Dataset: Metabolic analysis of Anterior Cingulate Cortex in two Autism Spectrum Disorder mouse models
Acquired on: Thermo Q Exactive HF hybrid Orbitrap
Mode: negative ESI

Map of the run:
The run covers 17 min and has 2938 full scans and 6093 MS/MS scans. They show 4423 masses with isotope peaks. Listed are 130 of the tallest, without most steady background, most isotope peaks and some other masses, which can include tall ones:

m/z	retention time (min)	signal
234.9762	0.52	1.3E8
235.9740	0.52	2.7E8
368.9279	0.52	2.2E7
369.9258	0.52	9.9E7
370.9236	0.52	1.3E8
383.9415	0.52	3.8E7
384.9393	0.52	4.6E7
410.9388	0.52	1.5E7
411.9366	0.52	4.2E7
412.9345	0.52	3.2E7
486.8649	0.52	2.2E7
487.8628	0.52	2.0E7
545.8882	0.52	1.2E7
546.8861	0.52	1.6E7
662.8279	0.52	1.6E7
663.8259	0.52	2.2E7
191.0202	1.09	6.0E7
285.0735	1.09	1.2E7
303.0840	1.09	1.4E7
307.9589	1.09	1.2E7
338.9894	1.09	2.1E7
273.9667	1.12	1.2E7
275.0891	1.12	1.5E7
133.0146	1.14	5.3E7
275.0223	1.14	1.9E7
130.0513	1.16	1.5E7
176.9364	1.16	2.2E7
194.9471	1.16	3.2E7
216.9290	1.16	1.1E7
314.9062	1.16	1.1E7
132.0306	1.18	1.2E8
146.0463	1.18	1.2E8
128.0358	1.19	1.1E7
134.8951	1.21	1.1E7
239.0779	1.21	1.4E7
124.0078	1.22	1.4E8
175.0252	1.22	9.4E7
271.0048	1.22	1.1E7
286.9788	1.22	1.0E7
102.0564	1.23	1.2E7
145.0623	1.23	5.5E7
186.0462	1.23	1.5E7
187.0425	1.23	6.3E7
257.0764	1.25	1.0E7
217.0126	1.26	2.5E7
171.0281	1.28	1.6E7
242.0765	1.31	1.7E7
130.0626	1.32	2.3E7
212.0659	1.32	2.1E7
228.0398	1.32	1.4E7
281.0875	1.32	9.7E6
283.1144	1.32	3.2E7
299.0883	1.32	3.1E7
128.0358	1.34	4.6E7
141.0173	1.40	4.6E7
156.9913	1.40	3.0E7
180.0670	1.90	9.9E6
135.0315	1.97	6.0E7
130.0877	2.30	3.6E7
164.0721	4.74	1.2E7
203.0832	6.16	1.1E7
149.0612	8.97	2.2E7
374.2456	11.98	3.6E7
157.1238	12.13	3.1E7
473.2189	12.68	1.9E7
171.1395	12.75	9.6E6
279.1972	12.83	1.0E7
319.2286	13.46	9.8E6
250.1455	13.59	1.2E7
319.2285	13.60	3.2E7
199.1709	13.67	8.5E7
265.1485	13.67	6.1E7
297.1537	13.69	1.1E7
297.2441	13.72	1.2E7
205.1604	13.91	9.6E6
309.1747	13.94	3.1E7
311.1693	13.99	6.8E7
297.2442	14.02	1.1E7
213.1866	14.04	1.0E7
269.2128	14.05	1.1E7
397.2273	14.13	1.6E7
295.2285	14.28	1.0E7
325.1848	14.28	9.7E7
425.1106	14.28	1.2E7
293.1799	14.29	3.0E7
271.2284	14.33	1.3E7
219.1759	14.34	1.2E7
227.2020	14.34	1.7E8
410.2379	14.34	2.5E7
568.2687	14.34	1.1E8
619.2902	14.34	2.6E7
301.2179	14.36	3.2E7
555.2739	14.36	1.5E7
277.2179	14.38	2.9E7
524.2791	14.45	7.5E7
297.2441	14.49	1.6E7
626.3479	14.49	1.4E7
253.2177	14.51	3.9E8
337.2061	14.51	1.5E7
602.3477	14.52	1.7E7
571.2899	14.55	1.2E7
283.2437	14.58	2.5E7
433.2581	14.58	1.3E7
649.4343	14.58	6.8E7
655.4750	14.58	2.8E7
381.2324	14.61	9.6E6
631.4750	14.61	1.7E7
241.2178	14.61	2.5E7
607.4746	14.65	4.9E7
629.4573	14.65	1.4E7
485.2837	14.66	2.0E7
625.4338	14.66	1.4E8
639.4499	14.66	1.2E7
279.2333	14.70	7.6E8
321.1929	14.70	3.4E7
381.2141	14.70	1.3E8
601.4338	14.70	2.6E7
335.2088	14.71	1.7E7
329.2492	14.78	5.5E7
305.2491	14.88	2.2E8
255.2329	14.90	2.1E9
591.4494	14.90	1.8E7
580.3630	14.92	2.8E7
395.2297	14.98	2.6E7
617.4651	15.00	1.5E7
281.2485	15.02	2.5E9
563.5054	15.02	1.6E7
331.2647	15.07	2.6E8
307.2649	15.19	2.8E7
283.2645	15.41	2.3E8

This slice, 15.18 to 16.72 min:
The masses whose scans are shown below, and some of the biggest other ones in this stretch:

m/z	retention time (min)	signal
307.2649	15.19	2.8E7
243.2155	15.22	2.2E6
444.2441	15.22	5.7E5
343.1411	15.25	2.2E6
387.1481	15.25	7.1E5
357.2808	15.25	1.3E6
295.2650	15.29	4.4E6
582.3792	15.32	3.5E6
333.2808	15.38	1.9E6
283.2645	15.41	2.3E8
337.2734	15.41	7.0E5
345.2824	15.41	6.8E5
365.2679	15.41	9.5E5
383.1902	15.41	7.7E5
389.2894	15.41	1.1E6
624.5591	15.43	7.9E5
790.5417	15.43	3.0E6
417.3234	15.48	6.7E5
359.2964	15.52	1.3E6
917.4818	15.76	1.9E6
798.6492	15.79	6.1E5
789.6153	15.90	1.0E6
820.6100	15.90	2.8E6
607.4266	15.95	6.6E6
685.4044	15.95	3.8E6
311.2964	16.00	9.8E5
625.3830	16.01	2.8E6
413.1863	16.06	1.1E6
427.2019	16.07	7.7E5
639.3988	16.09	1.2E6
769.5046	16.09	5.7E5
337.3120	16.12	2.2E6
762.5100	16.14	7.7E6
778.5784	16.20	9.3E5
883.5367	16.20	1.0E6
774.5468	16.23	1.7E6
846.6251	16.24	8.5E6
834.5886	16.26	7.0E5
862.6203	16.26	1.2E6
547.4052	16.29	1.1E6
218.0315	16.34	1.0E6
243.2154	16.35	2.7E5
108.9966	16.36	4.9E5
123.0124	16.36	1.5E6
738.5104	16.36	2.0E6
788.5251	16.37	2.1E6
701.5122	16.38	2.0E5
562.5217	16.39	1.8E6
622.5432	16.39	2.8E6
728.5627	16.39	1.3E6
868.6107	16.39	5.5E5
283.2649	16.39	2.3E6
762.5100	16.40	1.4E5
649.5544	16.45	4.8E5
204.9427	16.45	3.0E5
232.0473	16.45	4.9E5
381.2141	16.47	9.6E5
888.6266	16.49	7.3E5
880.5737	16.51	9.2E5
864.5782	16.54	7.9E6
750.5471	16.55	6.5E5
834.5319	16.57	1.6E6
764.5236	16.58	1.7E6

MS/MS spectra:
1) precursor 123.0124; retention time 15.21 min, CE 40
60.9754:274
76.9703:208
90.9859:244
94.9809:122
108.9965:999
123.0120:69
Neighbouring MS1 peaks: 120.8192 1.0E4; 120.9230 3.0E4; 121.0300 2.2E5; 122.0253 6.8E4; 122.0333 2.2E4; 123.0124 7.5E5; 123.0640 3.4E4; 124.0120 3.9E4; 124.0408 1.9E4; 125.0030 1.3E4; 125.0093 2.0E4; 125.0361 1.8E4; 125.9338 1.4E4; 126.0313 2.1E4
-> Best ion formula, uncertain: C3H7O3S-. (p = 0.63).
Assigned peaks: m/z 60.9754 CHOS- (loss of C2H6O2); m/z 76.9703 CHO2S- (loss of C2H6O); m/z 90.9859 C2H3O2S- (loss of CH4O); m/z 94.9809 CH3O3S- (loss of C2H4); m/z 108.9965 C2H5O3S- (loss of CH2); m/z 123.0120 precursor

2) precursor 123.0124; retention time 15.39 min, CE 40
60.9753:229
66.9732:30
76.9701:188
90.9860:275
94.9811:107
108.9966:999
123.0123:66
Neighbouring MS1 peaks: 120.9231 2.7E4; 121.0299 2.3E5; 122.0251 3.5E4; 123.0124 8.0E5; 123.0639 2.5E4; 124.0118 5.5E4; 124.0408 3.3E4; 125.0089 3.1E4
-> Best ion formula, uncertain: C3H7O3S-. (p = 0.63).
Assigned peaks: m/z 60.9753 CHOS- (loss of C2H6O2); m/z 76.9701 CHO2S- (loss of C2H6O); m/z 90.9860 C2H3O2S- (loss of CH4O); m/z 94.9811 CH3O3S- (loss of C2H4); m/z 108.9966 C2H5O3S- (loss of CH2); m/z 123.0123 precursor

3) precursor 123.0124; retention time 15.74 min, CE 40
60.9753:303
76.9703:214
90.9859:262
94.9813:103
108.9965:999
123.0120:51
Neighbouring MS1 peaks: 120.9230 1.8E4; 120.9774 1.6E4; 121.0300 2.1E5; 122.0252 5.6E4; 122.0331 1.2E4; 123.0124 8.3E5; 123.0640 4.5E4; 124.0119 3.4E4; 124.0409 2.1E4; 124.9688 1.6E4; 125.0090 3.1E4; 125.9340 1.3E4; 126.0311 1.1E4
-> Best ion formula, uncertain: C3H7O3S-. (p = 0.63).
Assigned peaks: m/z 60.9753 CHOS- (loss of C2H6O2); m/z 76.9703 CHO2S- (loss of C2H6O); m/z 90.9859 C2H3O2S- (loss of CH4O); m/z 94.9813 CH3O3S- (loss of C2H4); m/z 108.9965 C2H5O3S- (loss of CH2); m/z 123.0120 precursor

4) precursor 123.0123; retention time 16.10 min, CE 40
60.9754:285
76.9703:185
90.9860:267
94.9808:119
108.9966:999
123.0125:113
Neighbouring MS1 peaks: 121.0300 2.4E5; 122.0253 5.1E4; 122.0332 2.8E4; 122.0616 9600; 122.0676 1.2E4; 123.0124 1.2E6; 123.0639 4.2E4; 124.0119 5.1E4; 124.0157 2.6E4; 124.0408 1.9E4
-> Best ion formula, uncertain: C3H7O3S-. (p = 0.63).
Assigned peaks: m/z 60.9754 CHOS- (loss of C2H6O2); m/z 76.9703 CHO2S- (loss of C2H6O); m/z 90.9860 C2H3O2S- (loss of CH4O); m/z 94.9808 CH3O3S- (loss of C2H4); m/z 108.9966 C2H5O3S- (loss of CH2); m/z 123.0125 precursor

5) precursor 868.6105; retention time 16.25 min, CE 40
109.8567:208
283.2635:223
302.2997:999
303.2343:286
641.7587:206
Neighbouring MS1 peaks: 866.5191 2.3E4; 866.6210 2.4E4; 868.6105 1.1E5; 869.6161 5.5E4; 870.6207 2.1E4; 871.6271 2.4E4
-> Tentatively the lipid PC 38:4 (C46H84NO8P, [M+CH3COO]-). A better scan would help confirm this. (p = 0.67).
Assigned peaks: m/z 303.2343 C20H31O2-

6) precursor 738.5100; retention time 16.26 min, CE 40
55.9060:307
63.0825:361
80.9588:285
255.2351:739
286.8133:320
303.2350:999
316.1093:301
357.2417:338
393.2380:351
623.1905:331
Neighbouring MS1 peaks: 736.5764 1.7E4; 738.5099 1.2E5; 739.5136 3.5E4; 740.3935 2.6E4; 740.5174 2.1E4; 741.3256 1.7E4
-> Likely the lipid PE 36:4 (C41H74NO8P, [M-H]-).

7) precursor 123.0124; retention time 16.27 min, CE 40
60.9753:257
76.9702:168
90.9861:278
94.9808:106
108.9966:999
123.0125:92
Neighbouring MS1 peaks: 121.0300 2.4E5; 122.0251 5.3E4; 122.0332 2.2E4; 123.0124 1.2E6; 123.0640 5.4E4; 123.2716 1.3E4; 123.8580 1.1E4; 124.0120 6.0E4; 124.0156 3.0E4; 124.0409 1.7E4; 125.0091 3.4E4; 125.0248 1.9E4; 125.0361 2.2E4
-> Best ion formula, uncertain: C3H7O3S-. (p = 0.63).
Assigned peaks: m/z 60.9753 CHOS- (loss of C2H6O2); m/z 76.9702 CHO2S- (loss of C2H6O); m/z 90.9861 C2H3O2S- (loss of CH4O); m/z 94.9808 CH3O3S- (loss of C2H4); m/z 108.9966 C2H5O3S- (loss of CH2); m/z 123.0125 precursor

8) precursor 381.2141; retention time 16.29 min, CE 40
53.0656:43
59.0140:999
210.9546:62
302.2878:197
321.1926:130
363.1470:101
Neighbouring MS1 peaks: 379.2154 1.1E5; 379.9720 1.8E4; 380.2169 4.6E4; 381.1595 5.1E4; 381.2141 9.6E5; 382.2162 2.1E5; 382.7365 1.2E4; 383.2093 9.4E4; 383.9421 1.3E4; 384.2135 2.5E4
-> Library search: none. Tentative formulas, best first: C17H33O9- 0.63. Assuming C17H33O9-: peaks explained: 321.1926 C15H29O7-, 59.0140 C2H3O2-. Neutral losses: C2H4O2 to 321.1926.

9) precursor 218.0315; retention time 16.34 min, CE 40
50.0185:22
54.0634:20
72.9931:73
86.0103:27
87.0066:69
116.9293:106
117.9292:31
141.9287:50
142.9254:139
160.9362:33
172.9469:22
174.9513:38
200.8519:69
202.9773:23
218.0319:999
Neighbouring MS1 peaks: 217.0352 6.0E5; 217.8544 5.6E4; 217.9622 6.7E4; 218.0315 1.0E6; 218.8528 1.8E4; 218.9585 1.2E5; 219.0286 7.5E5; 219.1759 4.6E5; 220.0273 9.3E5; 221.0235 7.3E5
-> Likely inorganic or metal-containing ion. (p = 0.80)

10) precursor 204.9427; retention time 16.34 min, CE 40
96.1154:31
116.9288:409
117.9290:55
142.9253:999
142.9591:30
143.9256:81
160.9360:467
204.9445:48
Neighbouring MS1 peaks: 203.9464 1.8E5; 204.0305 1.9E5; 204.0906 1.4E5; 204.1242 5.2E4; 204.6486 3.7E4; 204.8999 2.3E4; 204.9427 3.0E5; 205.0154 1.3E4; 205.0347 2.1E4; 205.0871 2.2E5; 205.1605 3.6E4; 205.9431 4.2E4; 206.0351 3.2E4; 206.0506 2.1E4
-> Likely inorganic or metal-containing ion. (p = 0.80) The spectrum may be mixed.

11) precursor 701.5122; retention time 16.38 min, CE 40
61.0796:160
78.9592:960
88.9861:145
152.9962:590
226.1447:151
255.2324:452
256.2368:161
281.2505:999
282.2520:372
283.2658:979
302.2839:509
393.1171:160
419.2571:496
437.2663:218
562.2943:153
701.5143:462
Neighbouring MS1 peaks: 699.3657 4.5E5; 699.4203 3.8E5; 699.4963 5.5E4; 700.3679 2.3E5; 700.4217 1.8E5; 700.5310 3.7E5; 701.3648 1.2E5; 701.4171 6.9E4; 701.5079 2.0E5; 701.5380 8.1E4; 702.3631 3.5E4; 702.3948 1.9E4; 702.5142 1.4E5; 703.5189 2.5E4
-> Composition C39H74O8P-; not identified further. (p = 1.00) Likely class: Glycerophospholipids. The spectrum may be mixed.
Assigned peaks: m/z 78.9592 O3P-; m/z 152.9962 C3H6O5P-; m/z 283.2658 C18H35O2-; m/z 419.2571 C21H40O6P-; m/z 701.5143 precursor

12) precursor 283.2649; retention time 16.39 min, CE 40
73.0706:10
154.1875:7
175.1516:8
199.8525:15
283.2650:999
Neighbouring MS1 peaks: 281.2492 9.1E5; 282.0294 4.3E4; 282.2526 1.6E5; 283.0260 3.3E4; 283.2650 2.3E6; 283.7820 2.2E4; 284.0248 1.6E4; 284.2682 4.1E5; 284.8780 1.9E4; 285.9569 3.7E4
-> Composition C18H35O2-; not identified further. May be an in-source fragment.

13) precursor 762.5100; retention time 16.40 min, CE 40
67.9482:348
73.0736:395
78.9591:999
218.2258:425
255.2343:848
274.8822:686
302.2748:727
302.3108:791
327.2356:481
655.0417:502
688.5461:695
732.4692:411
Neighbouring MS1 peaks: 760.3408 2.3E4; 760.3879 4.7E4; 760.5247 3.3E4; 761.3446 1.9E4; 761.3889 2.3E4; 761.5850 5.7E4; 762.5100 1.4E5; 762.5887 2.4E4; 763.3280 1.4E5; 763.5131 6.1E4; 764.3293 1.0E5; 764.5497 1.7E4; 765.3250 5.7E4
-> Best ion formula, uncertain: C43H73NO8P-.

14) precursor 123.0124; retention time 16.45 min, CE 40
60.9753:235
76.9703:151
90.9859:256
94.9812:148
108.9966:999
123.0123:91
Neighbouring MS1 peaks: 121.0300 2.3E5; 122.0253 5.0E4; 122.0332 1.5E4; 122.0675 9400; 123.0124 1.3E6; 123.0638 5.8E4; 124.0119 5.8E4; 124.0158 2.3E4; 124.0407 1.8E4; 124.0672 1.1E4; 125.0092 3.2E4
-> Best ion formula, uncertain: C3H7O3S-. (p = 0.63).
Assigned peaks: m/z 60.9753 CHOS- (loss of C2H6O2); m/z 76.9703 CHO2S- (loss of C2H6O); m/z 90.9859 C2H3O2S- (loss of CH4O); m/z 94.9812 CH3O3S- (loss of C2H4); m/z 108.9966 C2H5O3S- (loss of CH2); m/z 123.0123 precursor

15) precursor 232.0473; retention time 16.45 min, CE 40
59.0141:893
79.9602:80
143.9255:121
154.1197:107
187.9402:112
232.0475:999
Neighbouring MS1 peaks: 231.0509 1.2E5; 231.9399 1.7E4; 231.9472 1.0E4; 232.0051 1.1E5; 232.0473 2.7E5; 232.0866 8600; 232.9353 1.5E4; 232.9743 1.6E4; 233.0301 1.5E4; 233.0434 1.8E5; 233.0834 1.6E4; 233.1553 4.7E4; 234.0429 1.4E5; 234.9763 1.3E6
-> Best ion formula, uncertain: C8H10NO7-. A better scan would help confirm this. (p = 0.73).
Chance of each structure for C8H11NO7 [M-H]-: 0.14 2,3-diacetyloxy-4-amino-4-oxobutanoic acid, CC(=O)OC(C(N)=O)C(OC(C)=O)C(=O)O; 0.03 CC(=O)OC1COC2C(O[N+](=O)[O-])COC12; 0.83 none of these
Assigned peaks: m/z 59.0141 C2H3O2-; m/z 232.0475 precursor

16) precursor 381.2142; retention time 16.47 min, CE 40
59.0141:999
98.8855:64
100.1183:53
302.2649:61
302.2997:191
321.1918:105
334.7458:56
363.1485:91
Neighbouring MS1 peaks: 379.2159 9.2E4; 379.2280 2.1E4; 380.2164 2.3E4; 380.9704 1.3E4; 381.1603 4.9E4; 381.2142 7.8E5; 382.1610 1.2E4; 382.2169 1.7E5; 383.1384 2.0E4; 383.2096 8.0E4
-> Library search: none. Tentative formulas, best first: C17H33O9- 0.76. Assuming C17H33O9-: fragments: 321.1918 C15H29O7-, 59.0141 C2H3O2-. Neutral losses: C2H4O2 to 321.1918.

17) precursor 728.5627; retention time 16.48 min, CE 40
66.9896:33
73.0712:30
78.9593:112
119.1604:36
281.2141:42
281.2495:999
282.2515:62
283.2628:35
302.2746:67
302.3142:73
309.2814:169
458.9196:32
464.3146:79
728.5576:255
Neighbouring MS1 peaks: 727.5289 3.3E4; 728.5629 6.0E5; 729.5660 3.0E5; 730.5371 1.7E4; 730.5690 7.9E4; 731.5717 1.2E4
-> Likely formula C41H80NO7P ([M-H]-, ion C41H79NO7P-). (p = 0.89). Likely class: Glycerophospholipids.
Assigned peaks: m/z 78.9593 O3P-; m/z 281.2495 C18H33O2-; m/z 309.2814 C20H37O2-; m/z 464.3146 C23H47NO6P-; m/z 728.5576 precursor

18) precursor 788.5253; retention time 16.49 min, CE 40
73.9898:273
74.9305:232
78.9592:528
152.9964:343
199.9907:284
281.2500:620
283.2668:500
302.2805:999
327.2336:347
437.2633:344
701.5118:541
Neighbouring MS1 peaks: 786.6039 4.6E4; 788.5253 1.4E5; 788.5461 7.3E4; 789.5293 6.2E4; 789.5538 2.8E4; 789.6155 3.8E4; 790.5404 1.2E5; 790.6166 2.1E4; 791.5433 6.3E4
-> Best ion formula, uncertain: C45H75NO8P-.

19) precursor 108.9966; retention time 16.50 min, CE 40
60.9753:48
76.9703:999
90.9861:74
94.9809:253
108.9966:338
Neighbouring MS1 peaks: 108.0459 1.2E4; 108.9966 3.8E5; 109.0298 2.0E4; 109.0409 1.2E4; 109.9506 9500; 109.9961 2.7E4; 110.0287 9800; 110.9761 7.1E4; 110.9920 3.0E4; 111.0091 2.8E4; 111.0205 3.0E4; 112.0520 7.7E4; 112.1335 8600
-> This mass peaks at the same time as that of scan 1, which has this ion among its fragments, so it may be a piece broken off in the ion source. Without that clue: Likely formula C2H6O3S ([M-H]-, ion C2H5O3S-). A better scan would help confirm this. (p = 0.81).
Chance of each structure for C2H6O3S [M-H]-: 0.18 C=S(=O)(O)OC; 0.04 Methyl methanesulfonate, COS(C)(=O)=O; 0.78 none of these
Assigned peaks: m/z 60.9753 CHOS- (loss of CH4O2); m/z 76.9703 CHO2S- (loss of CH4O); m/z 90.9861 C2H3O2S- (loss of H2O); m/z 94.9809 CH3O3S- (loss of CH2); m/z 108.9966 precursor

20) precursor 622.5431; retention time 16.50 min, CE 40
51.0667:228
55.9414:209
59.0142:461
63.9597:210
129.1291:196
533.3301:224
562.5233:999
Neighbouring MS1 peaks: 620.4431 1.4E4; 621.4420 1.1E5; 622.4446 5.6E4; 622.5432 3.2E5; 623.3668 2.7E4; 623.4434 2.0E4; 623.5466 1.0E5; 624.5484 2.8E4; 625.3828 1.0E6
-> Best ion formula, uncertain: C38H72NO5-. (p = 0.80).
Assigned peaks: m/z 59.0142 C2H3O2-; m/z 129.1291 C8H17O-; m/z 562.5233 C36H68NO3- (loss of C2H4O2)

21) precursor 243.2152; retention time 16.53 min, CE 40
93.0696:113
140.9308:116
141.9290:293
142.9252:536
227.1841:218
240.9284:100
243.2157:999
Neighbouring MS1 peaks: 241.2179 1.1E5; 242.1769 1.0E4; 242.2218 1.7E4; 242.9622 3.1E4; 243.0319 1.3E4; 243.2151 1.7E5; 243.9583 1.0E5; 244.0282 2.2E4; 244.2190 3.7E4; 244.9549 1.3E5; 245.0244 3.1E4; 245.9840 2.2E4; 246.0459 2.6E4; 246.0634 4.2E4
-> Best ion formula, uncertain: C15H29O2-. The selected precursor is its M+2 isotope peak.

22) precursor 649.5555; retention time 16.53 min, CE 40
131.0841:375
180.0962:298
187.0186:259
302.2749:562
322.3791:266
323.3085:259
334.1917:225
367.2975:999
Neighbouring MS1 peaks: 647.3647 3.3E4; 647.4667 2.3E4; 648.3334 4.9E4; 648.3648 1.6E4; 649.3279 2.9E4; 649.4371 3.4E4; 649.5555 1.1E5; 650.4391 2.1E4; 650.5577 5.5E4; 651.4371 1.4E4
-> Composition C39H73N2O5-; not identified further. A better scan would help confirm this.

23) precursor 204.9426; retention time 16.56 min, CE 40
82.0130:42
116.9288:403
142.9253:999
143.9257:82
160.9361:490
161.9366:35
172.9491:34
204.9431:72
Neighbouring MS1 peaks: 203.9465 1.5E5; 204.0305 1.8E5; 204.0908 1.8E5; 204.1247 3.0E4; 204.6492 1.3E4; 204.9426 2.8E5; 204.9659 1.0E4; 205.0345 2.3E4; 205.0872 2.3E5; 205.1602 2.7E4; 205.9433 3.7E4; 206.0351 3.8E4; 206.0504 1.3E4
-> Likely inorganic or metal-containing ion. (p = 0.80) The spectrum may be mixed.

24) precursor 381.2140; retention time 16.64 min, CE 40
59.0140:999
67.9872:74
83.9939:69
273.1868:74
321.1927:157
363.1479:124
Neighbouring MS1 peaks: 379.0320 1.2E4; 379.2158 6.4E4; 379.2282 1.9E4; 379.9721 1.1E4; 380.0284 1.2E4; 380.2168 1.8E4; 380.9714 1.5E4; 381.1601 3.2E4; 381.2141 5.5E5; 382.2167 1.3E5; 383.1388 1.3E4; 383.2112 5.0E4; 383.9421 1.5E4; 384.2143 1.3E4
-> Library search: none. Tentative formulas, best first: C17H33O9- 0.63. Assuming C17H33O9-: fragment formulas: 321.1927 C15H29O7-, 59.0140 C2H3O2-. Neutral losses: C2H4O2 to 321.1927.

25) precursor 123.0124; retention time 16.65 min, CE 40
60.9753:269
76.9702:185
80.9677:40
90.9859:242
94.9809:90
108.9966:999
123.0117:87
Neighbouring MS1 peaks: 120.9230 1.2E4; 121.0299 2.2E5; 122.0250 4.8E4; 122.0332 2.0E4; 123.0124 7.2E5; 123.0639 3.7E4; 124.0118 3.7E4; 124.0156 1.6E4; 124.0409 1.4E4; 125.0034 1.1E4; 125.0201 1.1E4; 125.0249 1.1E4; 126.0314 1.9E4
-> Best ion formula, uncertain: C3H7O3S-. (p = 0.63).
Assigned peaks: m/z 60.9753 CHOS- (loss of C2H6O2); m/z 76.9702 CHO2S- (loss of C2H6O); m/z 90.9859 C2H3O2S- (loss of CH4O); m/z 94.9809 CH3O3S- (loss of C2H4); m/z 108.9966 C2H5O3S- (loss of CH2); m/z 123.0117 precursor

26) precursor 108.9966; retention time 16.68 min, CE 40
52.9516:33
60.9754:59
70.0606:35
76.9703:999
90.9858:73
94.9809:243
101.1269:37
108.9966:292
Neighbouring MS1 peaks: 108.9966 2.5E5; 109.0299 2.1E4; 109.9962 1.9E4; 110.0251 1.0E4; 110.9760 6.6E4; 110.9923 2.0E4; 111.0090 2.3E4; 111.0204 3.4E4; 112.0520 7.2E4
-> This mass peaks at the same time as that of scan 1, which has this ion among its fragments, so it may be a piece broken off in the ion source. Going by this scan only: Likely formula C2H6O3S ([M-H]-, ion C2H5O3S-). A better scan would help confirm this. (p = 0.81).
Chance of each structure for C2H6O3S [M-H]-: 0.18 C=S(=O)(O)OC; 0.04 Methyl methanesulfonate, COS(C)(=O)=O; 0.78 none of these
Assigned peaks: m/z 60.9754 CHOS- (loss of CH4O2); m/z 76.9703 CHO2S- (loss of CH4O); m/z 90.9858 C2H3O2S- (loss of H2O); m/z 94.9809 CH3O3S- (loss of CH2); m/z 108.9966 precursor

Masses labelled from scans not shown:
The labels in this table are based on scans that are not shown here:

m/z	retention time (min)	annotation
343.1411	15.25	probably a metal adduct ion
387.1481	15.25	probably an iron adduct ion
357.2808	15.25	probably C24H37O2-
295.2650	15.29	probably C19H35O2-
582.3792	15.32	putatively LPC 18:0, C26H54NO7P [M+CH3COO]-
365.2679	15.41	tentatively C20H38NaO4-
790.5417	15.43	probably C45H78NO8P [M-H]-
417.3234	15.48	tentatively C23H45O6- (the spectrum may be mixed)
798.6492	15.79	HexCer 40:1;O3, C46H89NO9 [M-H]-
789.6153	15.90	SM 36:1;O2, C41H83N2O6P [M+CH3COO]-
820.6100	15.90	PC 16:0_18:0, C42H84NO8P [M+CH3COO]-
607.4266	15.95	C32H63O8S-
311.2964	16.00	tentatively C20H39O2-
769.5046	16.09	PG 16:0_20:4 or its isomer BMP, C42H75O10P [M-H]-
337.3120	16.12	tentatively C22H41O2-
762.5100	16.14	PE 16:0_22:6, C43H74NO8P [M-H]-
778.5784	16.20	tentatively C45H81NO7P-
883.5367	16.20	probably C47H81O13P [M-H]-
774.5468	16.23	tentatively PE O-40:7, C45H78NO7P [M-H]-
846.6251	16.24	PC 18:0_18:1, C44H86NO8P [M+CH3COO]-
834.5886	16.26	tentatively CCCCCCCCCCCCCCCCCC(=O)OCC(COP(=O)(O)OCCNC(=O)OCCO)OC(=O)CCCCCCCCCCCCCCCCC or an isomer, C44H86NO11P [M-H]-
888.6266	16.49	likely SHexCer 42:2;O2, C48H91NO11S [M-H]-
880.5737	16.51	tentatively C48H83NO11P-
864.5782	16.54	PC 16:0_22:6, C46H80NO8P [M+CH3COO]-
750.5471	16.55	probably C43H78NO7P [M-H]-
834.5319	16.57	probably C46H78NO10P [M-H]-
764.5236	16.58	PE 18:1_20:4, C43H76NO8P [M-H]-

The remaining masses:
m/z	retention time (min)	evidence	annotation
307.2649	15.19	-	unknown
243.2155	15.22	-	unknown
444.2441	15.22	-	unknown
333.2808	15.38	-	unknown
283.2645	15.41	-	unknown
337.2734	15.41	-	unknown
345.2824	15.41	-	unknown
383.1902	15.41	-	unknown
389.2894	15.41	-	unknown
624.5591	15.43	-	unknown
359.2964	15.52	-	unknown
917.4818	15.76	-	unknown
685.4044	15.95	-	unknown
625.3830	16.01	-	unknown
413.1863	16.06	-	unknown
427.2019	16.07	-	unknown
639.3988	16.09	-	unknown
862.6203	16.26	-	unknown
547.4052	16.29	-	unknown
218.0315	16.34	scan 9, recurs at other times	probably an inorganic or metal-containing ion (perhaps background, or a peak's tail)
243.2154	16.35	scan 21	perhaps an isotope peak of C15H29O2-
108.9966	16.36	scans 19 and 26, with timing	C2H5O3S-, probably an in-source fragment of the molecule that gives 123.0124 (tentatively C3H7O3S-)
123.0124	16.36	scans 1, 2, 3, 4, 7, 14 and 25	tentatively C3H7O3S-
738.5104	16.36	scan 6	likely PE 36:4, C41H74NO8P [M-H]-
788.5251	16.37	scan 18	tentatively C45H75NO8P-
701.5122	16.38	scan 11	C39H74O8P- (the spectrum may be mixed)
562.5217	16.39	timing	probably an in-source fragment of the molecule that gives 622.5432 (tentatively C38H72NO5-)
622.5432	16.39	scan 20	tentatively C38H72NO5-
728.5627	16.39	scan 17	probably C41H80NO7P [M-H]-
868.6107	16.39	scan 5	tentatively PC 38:4, C46H84NO8P [M+CH3COO]-
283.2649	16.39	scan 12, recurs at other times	probably C18H35O2- (perhaps background, or a peak's tail)
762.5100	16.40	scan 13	tentatively C43H73NO8P-
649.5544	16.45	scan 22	probably C39H73N2O5-
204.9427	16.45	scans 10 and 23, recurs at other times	probably an inorganic or metal-containing ion (perhaps background, or a peak's tail)
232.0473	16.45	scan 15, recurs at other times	tentatively C8H10NO7- (perhaps background, or a peak's tail)
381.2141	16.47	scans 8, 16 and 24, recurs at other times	unknown (perhaps background, or a peak's tail)